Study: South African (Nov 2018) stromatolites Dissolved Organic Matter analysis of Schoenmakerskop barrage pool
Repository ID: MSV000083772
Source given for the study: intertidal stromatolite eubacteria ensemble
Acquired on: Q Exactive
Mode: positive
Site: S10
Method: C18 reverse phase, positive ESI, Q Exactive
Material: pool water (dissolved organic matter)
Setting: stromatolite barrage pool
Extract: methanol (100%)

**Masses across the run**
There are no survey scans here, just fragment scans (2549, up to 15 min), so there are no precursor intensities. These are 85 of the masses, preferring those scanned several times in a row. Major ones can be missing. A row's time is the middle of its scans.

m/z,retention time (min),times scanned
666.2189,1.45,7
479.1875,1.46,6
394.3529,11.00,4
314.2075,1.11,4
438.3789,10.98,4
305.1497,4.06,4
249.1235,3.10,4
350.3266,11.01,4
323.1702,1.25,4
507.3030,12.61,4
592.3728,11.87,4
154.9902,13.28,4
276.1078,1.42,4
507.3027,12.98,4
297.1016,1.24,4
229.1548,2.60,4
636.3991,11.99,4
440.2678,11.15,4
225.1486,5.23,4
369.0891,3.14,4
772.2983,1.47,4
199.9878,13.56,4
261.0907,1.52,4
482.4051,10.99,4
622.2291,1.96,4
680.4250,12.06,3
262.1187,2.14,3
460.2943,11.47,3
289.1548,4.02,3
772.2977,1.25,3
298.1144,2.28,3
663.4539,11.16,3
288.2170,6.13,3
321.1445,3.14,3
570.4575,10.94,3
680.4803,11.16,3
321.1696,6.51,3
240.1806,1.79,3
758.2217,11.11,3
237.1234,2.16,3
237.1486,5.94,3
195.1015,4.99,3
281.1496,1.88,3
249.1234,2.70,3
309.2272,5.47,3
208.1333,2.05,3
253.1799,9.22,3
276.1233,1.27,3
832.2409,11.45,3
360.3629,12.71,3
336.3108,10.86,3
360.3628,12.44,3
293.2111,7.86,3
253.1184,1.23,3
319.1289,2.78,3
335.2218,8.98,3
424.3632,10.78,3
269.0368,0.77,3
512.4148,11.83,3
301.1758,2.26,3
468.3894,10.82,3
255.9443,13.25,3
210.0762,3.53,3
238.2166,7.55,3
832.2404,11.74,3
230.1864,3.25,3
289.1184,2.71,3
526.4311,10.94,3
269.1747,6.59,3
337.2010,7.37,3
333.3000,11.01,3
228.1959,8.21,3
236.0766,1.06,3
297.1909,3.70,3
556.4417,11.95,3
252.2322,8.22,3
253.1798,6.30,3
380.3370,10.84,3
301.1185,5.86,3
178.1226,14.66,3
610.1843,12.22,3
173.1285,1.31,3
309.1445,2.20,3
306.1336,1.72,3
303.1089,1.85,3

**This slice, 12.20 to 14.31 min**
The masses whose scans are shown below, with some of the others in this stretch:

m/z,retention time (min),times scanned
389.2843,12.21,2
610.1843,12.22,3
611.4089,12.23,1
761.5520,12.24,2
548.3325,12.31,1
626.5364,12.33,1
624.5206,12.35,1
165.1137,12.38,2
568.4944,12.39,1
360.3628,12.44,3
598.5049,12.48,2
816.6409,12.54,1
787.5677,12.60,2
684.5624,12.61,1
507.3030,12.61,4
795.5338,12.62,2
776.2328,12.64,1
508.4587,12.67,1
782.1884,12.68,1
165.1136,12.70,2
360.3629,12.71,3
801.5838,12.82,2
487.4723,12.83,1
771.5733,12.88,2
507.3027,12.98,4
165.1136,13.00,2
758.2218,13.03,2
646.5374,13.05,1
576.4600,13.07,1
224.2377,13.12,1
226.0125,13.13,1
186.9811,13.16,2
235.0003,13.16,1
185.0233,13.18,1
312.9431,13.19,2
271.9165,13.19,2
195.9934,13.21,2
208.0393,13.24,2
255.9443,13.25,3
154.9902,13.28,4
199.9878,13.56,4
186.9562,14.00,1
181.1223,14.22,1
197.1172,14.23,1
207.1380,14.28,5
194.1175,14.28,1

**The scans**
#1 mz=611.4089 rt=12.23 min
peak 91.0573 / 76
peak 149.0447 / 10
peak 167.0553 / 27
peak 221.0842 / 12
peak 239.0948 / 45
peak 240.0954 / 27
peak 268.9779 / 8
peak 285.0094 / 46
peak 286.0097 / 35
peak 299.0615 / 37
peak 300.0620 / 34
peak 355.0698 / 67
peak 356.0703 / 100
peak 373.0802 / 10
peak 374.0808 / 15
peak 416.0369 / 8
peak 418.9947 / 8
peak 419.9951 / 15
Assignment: Small ions: 149.0447 C5H9O5+. Formula: undetermined. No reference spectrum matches.

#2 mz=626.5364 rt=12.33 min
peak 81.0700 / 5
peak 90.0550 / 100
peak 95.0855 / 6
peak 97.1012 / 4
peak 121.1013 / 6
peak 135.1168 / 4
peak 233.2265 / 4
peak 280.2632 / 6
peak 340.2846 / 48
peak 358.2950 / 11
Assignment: C37H72NO6+; most likely C37H71NO6 as [M+H]+. No structure assigned. Class: Carboxylic acids and derivatives.
Annotated peaks:
358.2950 C20H40NO4+
340.2846 C20H38NO3+
280.2632 C18H34NO+
233.2265 C17H29+
135.1168 C10H15+
97.1012 C7H13+
95.0855 C7H11+
90.0550 C3H8NO2+
81.0700 C6H9+
Ranked candidates for C37H71NO6 [M+H]+:
COC(=O)CNC(=O)CC(CCCCCCCCCCCC(C)C)OC(=O)CC(O)CCCCCCCCCCCC(C)C (in silico): 0.22
something else: 0.78

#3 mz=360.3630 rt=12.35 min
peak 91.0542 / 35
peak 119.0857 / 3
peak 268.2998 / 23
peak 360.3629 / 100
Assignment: Cetalkonium, CCCCCCCCCCCCCCCC[N+](C)(C)Cc1ccccc1 or a close isomer (C25H46N, [M]+). Class: Benzene and substituted derivatives.
Annotated peaks:
360.3629 precursor
268.2998 C18H38N+
119.0857 C9H11+
91.0542 C7H7+

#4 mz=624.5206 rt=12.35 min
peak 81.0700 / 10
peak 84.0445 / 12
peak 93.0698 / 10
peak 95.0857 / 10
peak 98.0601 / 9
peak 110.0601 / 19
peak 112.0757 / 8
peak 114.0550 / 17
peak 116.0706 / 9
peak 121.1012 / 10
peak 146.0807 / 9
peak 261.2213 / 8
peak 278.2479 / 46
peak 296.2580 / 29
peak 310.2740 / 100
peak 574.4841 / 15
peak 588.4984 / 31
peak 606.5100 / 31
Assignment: Ion formula C37H70NO6+; adduct and structure open.
Annotated peaks:
606.5100 C37H68NO5+
588.4984 C37H66NO4+
574.4841 C36H64NO4+
310.2740 C19H36NO2+
296.2580 C18H34NO2+
278.2479 C18H32NO+
261.2213 C18H29O+
146.0807 C6H12NO3+
116.0706 C5H10NO2+
114.0550 C5H8NO2+
112.0757 C6H10NO+
110.0601 C6H8NO+
98.0601 C5H8NO+
95.0857 C7H11+
93.0698 C7H9+
84.0445 C4H6NO+
81.0700 C6H9+

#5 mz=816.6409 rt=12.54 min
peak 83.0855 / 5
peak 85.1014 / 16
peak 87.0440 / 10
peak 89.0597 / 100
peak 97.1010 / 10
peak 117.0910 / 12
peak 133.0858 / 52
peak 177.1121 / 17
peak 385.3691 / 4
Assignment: C42H90NO13+; most likely C42H86O13 as [M+NH4]+. No structure assigned. Class: Organooxygen compounds.
Annotated peaks:
177.1121 C8H17O4+
133.0858 C6H13O3+
117.0910 C6H13O2+
97.1010 C7H13+
89.0597 C4H9O2+
87.0440 C4H7O2+
85.1014 C6H13+
83.0855 C6H11+

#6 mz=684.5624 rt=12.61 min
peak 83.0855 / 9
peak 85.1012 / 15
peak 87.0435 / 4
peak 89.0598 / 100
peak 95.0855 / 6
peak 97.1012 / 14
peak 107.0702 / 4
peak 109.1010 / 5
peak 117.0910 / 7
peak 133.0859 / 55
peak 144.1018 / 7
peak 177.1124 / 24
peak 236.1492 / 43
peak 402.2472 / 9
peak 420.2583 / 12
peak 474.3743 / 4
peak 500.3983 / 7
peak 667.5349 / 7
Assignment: Ion formula C36H78NO10+; adduct and structure open. Class: Organooxygen compounds.
Annotated peaks:
667.5349 C36H75O10+
236.1492 C10H22NO5+
117.0910 C6H13O2+
109.1010 C8H13+
107.0702 C4H11O3+
97.1012 C7H13+
95.0855 C7H11+
87.0435 C4H7O2+
85.1012 C6H13+
83.0855 C6H11+

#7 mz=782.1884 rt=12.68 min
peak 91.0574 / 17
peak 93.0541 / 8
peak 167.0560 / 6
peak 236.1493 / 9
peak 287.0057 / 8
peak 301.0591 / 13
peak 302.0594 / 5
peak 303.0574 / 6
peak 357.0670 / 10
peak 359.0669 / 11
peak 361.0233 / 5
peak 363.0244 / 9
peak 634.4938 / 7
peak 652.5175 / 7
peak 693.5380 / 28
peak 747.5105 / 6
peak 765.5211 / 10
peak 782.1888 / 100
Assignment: Small ions: 167.0560 C6H7N4O2+, 93.0541 C3H9O3+. Formula: undetermined. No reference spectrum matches.

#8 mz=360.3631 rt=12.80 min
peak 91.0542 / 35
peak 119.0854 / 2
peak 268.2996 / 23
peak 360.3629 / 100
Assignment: Cetalkonium, CCCCCCCCCCCCCCCC[N+](C)(C)Cc1ccccc1 or a close isomer (C25H46N, [M]+). Class: Benzene and substituted derivatives.
Annotated peaks:
360.3629 precursor
268.2996 C18H38N+
119.0854 C9H11+
91.0542 C7H7+

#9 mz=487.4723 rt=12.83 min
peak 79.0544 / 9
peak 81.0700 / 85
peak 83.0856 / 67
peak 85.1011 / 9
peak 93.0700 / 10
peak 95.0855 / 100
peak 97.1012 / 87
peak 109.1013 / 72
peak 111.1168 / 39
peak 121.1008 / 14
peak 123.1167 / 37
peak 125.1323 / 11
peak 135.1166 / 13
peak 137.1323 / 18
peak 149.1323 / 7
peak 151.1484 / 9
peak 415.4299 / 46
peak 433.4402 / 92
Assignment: Tentatively triacontane-1,3,27,29-tetrol, CC(O)CC(O)CCCCCCCCCCCCCCCCCCCCCCCC(O)CCO or a related isomer (C30H62O4, [M+H]+). Class: Fatty Acyls.
Annotated peaks:
433.4402 C30H57O+
415.4299 C30H55+
151.1484 C11H19+
149.1323 C11H17+
137.1323 C10H17+
135.1166 C10H15+
125.1323 C9H17+
123.1167 C9H15+
111.1168 C8H15+
109.1013 C8H13+
97.1012 C7H13+
95.0855 C7H11+
93.0700 C7H9+
85.1011 C6H13+
83.0856 C6H11+
81.0700 C6H9+
79.0544 C6H7+
Ranked candidates for C30H62O4 [M+H]+:
triacontane-1,3,27,29-tetrol, CC(O)CC(O)CCCCCCCCCCCCCCCCCCCCCCCC(O)CCO: 0.26
something else: 0.74

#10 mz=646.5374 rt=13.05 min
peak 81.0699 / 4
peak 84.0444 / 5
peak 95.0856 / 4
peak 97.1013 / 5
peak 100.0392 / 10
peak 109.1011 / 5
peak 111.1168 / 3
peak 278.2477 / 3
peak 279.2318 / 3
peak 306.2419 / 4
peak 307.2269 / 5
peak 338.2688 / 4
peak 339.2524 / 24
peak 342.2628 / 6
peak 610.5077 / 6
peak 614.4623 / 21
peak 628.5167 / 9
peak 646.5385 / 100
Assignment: C38H73NNaO5+; most likely C38H73NO5 as [M+Na]+. No structure assigned. This ion alone may not settle the call.
Annotated peaks:
646.5385 precursor
342.2628 C19H36NO4+
339.2524 C20H35O4+
338.2688 C20H36NO3+
307.2269 C19H31O3+
306.2419 C19H32NO2+
279.2318 C18H31O2+
278.2477 C18H32NO+
111.1168 C8H15+
109.1011 C8H13+
100.0392 C4H6NO2+
97.1013 C7H13+
95.0856 C7H11+
84.0444 C4H6NO+
81.0699 C6H9+

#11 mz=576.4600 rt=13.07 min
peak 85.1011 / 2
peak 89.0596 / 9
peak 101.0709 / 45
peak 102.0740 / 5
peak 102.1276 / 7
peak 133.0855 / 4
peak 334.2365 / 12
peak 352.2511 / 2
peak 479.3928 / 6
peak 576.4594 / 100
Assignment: Ion formula C33H63NNaO5+; adduct and structure open. This ion alone may not settle the call.

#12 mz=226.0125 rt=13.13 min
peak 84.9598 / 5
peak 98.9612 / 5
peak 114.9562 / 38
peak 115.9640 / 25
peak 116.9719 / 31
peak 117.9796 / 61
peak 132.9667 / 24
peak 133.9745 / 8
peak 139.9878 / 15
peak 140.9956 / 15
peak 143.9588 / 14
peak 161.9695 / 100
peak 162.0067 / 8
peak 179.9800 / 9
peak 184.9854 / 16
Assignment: Likely inorganic or metal-containing ion.

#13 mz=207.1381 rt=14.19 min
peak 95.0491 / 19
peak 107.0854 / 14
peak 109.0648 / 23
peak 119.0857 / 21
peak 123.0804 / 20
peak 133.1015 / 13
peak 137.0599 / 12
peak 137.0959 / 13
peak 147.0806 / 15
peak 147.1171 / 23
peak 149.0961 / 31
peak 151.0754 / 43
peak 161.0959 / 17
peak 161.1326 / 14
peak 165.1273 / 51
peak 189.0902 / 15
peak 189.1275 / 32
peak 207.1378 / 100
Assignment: Ion formula C13H19O2+; adduct and structure open.
Annotated peaks:
207.1378 precursor
189.1275 C13H17O+
165.1273 C11H17O+
161.1326 C12H17+
161.0959 C11H13O+
151.0754 C9H11O2+
149.0961 C10H13O+
147.1171 C11H15+
147.0806 C10H11O+
137.0959 C9H13O+
137.0599 C8H9O2+
133.1015 C10H13+
123.0804 C8H11O+
119.0857 C9H11+
109.0648 C7H9O+
107.0854 C8H11+
95.0491 C6H7O+

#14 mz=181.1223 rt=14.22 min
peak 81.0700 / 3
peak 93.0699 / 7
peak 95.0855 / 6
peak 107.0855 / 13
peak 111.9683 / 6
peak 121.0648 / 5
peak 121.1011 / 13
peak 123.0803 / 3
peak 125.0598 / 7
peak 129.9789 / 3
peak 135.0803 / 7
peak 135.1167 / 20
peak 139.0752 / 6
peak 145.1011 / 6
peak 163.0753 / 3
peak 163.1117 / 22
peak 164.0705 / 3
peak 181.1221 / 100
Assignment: Level 3: C11H16O2 | [M+H]+ | Dihydroactinidiolide or isomer | C1(C)(C)CCCC2(C)OC(=O)C=C12. Class: Benzofurans.
Annotated peaks:
181.1221 precursor
163.1117 C11H15O+
145.1011 C11H13+
139.0752 C8H11O2+
135.1167 C10H15+
125.0598 C7H9O2+
123.0803 C8H11O+
121.0648 C8H9O+
107.0855 C8H11+
95.0855 C7H11+
93.0699 C7H9+
81.0700 C6H9+

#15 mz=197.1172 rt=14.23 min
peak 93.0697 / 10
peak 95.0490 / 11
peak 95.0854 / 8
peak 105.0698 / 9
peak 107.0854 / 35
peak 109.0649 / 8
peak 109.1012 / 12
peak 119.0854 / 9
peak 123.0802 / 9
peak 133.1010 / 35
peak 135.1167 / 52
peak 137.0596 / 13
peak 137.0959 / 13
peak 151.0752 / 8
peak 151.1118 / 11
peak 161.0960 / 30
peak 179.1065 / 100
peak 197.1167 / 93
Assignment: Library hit: Loliolide; C11H16O3; [M+H]+; CC1(C)CC(O)CC2(C)OC(=O)C=C12.
Annotated peaks:
197.1167 precursor
179.1065 C11H15O2+
161.0960 C11H13O+
151.1118 C10H15O+
151.0752 C9H11O2+
137.0959 C9H13O+
137.0596 C8H9O2+
135.1167 C10H15+
133.1010 C10H13+
123.0802 C8H11O+
119.0854 C9H11+
109.1012 C8H13+
109.0649 C7H9O+
107.0854 C8H11+
105.0698 C8H9+
95.0854 C7H11+
95.0490 C6H7O+
93.0697 C7H9+

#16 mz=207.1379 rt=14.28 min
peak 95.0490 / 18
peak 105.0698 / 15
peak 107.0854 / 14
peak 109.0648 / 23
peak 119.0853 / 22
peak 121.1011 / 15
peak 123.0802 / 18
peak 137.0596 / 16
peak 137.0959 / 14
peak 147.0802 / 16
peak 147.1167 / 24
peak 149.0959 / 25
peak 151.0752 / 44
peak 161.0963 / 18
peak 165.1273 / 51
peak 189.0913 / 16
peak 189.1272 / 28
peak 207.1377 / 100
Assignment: Ion formula C13H19O2+; adduct and structure open.
Annotated peaks:
207.1377 precursor
189.1272 C13H17O+
165.1273 C11H17O+
161.0963 C11H13O+
151.0752 C9H11O2+
149.0959 C10H13O+
147.1167 C11H15+
147.0802 C10H11O+
137.0959 C9H13O+
137.0596 C8H9O2+
123.0802 C8H11O+
119.0853 C9H11+
109.0648 C7H9O+
107.0854 C8H11+
105.0698 C8H9+
95.0490 C6H7O+

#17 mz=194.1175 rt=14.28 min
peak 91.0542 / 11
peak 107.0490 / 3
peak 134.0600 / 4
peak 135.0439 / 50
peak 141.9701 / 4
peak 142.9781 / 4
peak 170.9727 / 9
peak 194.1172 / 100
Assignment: Ion formula C11H16NO2+; adduct and structure open.
Annotated peaks:
194.1172 precursor
135.0439 C8H7O2+
134.0600 C8H8NO+
107.0490 C7H7O+
91.0542 C7H7+

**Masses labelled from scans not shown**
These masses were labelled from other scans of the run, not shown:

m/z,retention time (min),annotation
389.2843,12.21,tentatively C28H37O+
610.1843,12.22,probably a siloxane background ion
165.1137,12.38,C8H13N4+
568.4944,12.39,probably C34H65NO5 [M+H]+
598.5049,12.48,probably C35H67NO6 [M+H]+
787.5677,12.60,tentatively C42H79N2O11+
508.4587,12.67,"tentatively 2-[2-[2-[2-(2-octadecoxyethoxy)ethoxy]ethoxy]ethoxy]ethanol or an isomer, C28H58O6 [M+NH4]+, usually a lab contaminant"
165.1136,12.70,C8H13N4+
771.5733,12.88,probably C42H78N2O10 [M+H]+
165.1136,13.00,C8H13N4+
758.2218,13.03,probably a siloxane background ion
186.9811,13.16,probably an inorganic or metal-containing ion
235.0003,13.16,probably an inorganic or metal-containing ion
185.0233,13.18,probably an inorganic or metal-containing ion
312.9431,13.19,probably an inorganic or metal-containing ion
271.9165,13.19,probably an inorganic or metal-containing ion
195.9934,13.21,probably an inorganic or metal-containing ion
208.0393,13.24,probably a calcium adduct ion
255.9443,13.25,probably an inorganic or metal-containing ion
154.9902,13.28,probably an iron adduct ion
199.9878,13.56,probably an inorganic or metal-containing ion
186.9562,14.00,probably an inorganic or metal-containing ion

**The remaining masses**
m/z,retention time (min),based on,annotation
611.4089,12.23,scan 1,unknown
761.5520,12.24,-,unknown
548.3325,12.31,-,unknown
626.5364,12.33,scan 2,probably C37H71NO6 [M+H]+
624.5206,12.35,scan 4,C37H70NO6+
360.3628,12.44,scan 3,"Cetalkonium or an isomer, C25H46N [M]+, usually a lab contaminant"
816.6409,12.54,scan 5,"probably C42H86O13 [M+NH4]+, in a PEG-type series, so probably a contaminant"
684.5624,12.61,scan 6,"C36H78NO10+, in a PEG-type series, so probably a contaminant"
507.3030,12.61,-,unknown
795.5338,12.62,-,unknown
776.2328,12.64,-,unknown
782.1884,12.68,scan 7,unknown
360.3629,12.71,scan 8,"Cetalkonium or an isomer, C25H46N [M]+, usually a lab contaminant"
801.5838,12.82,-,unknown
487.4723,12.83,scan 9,"tentatively triacontane-1,3,27,29-tetrol or an isomer, C30H62O4 [M+H]+"
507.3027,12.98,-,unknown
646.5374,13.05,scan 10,probably C38H73NO5 [M+Na]+
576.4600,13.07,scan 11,probably C33H63NNaO5+
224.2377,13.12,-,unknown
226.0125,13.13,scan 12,probably an inorganic or metal-containing ion
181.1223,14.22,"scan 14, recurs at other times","tentatively Dihydroactinidiolide or an isomer, C11H16O2 [M+H]+ (perhaps background, or a peak's tail)"
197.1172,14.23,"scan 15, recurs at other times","putatively Loliolide, C11H16O3 [M+H]+ (perhaps background, or a peak's tail)"
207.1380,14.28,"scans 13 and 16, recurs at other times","C13H19O2+ (perhaps background, or a peak's tail)"
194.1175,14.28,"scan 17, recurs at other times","C11H16NO2+ (perhaps background, or a peak's tail)"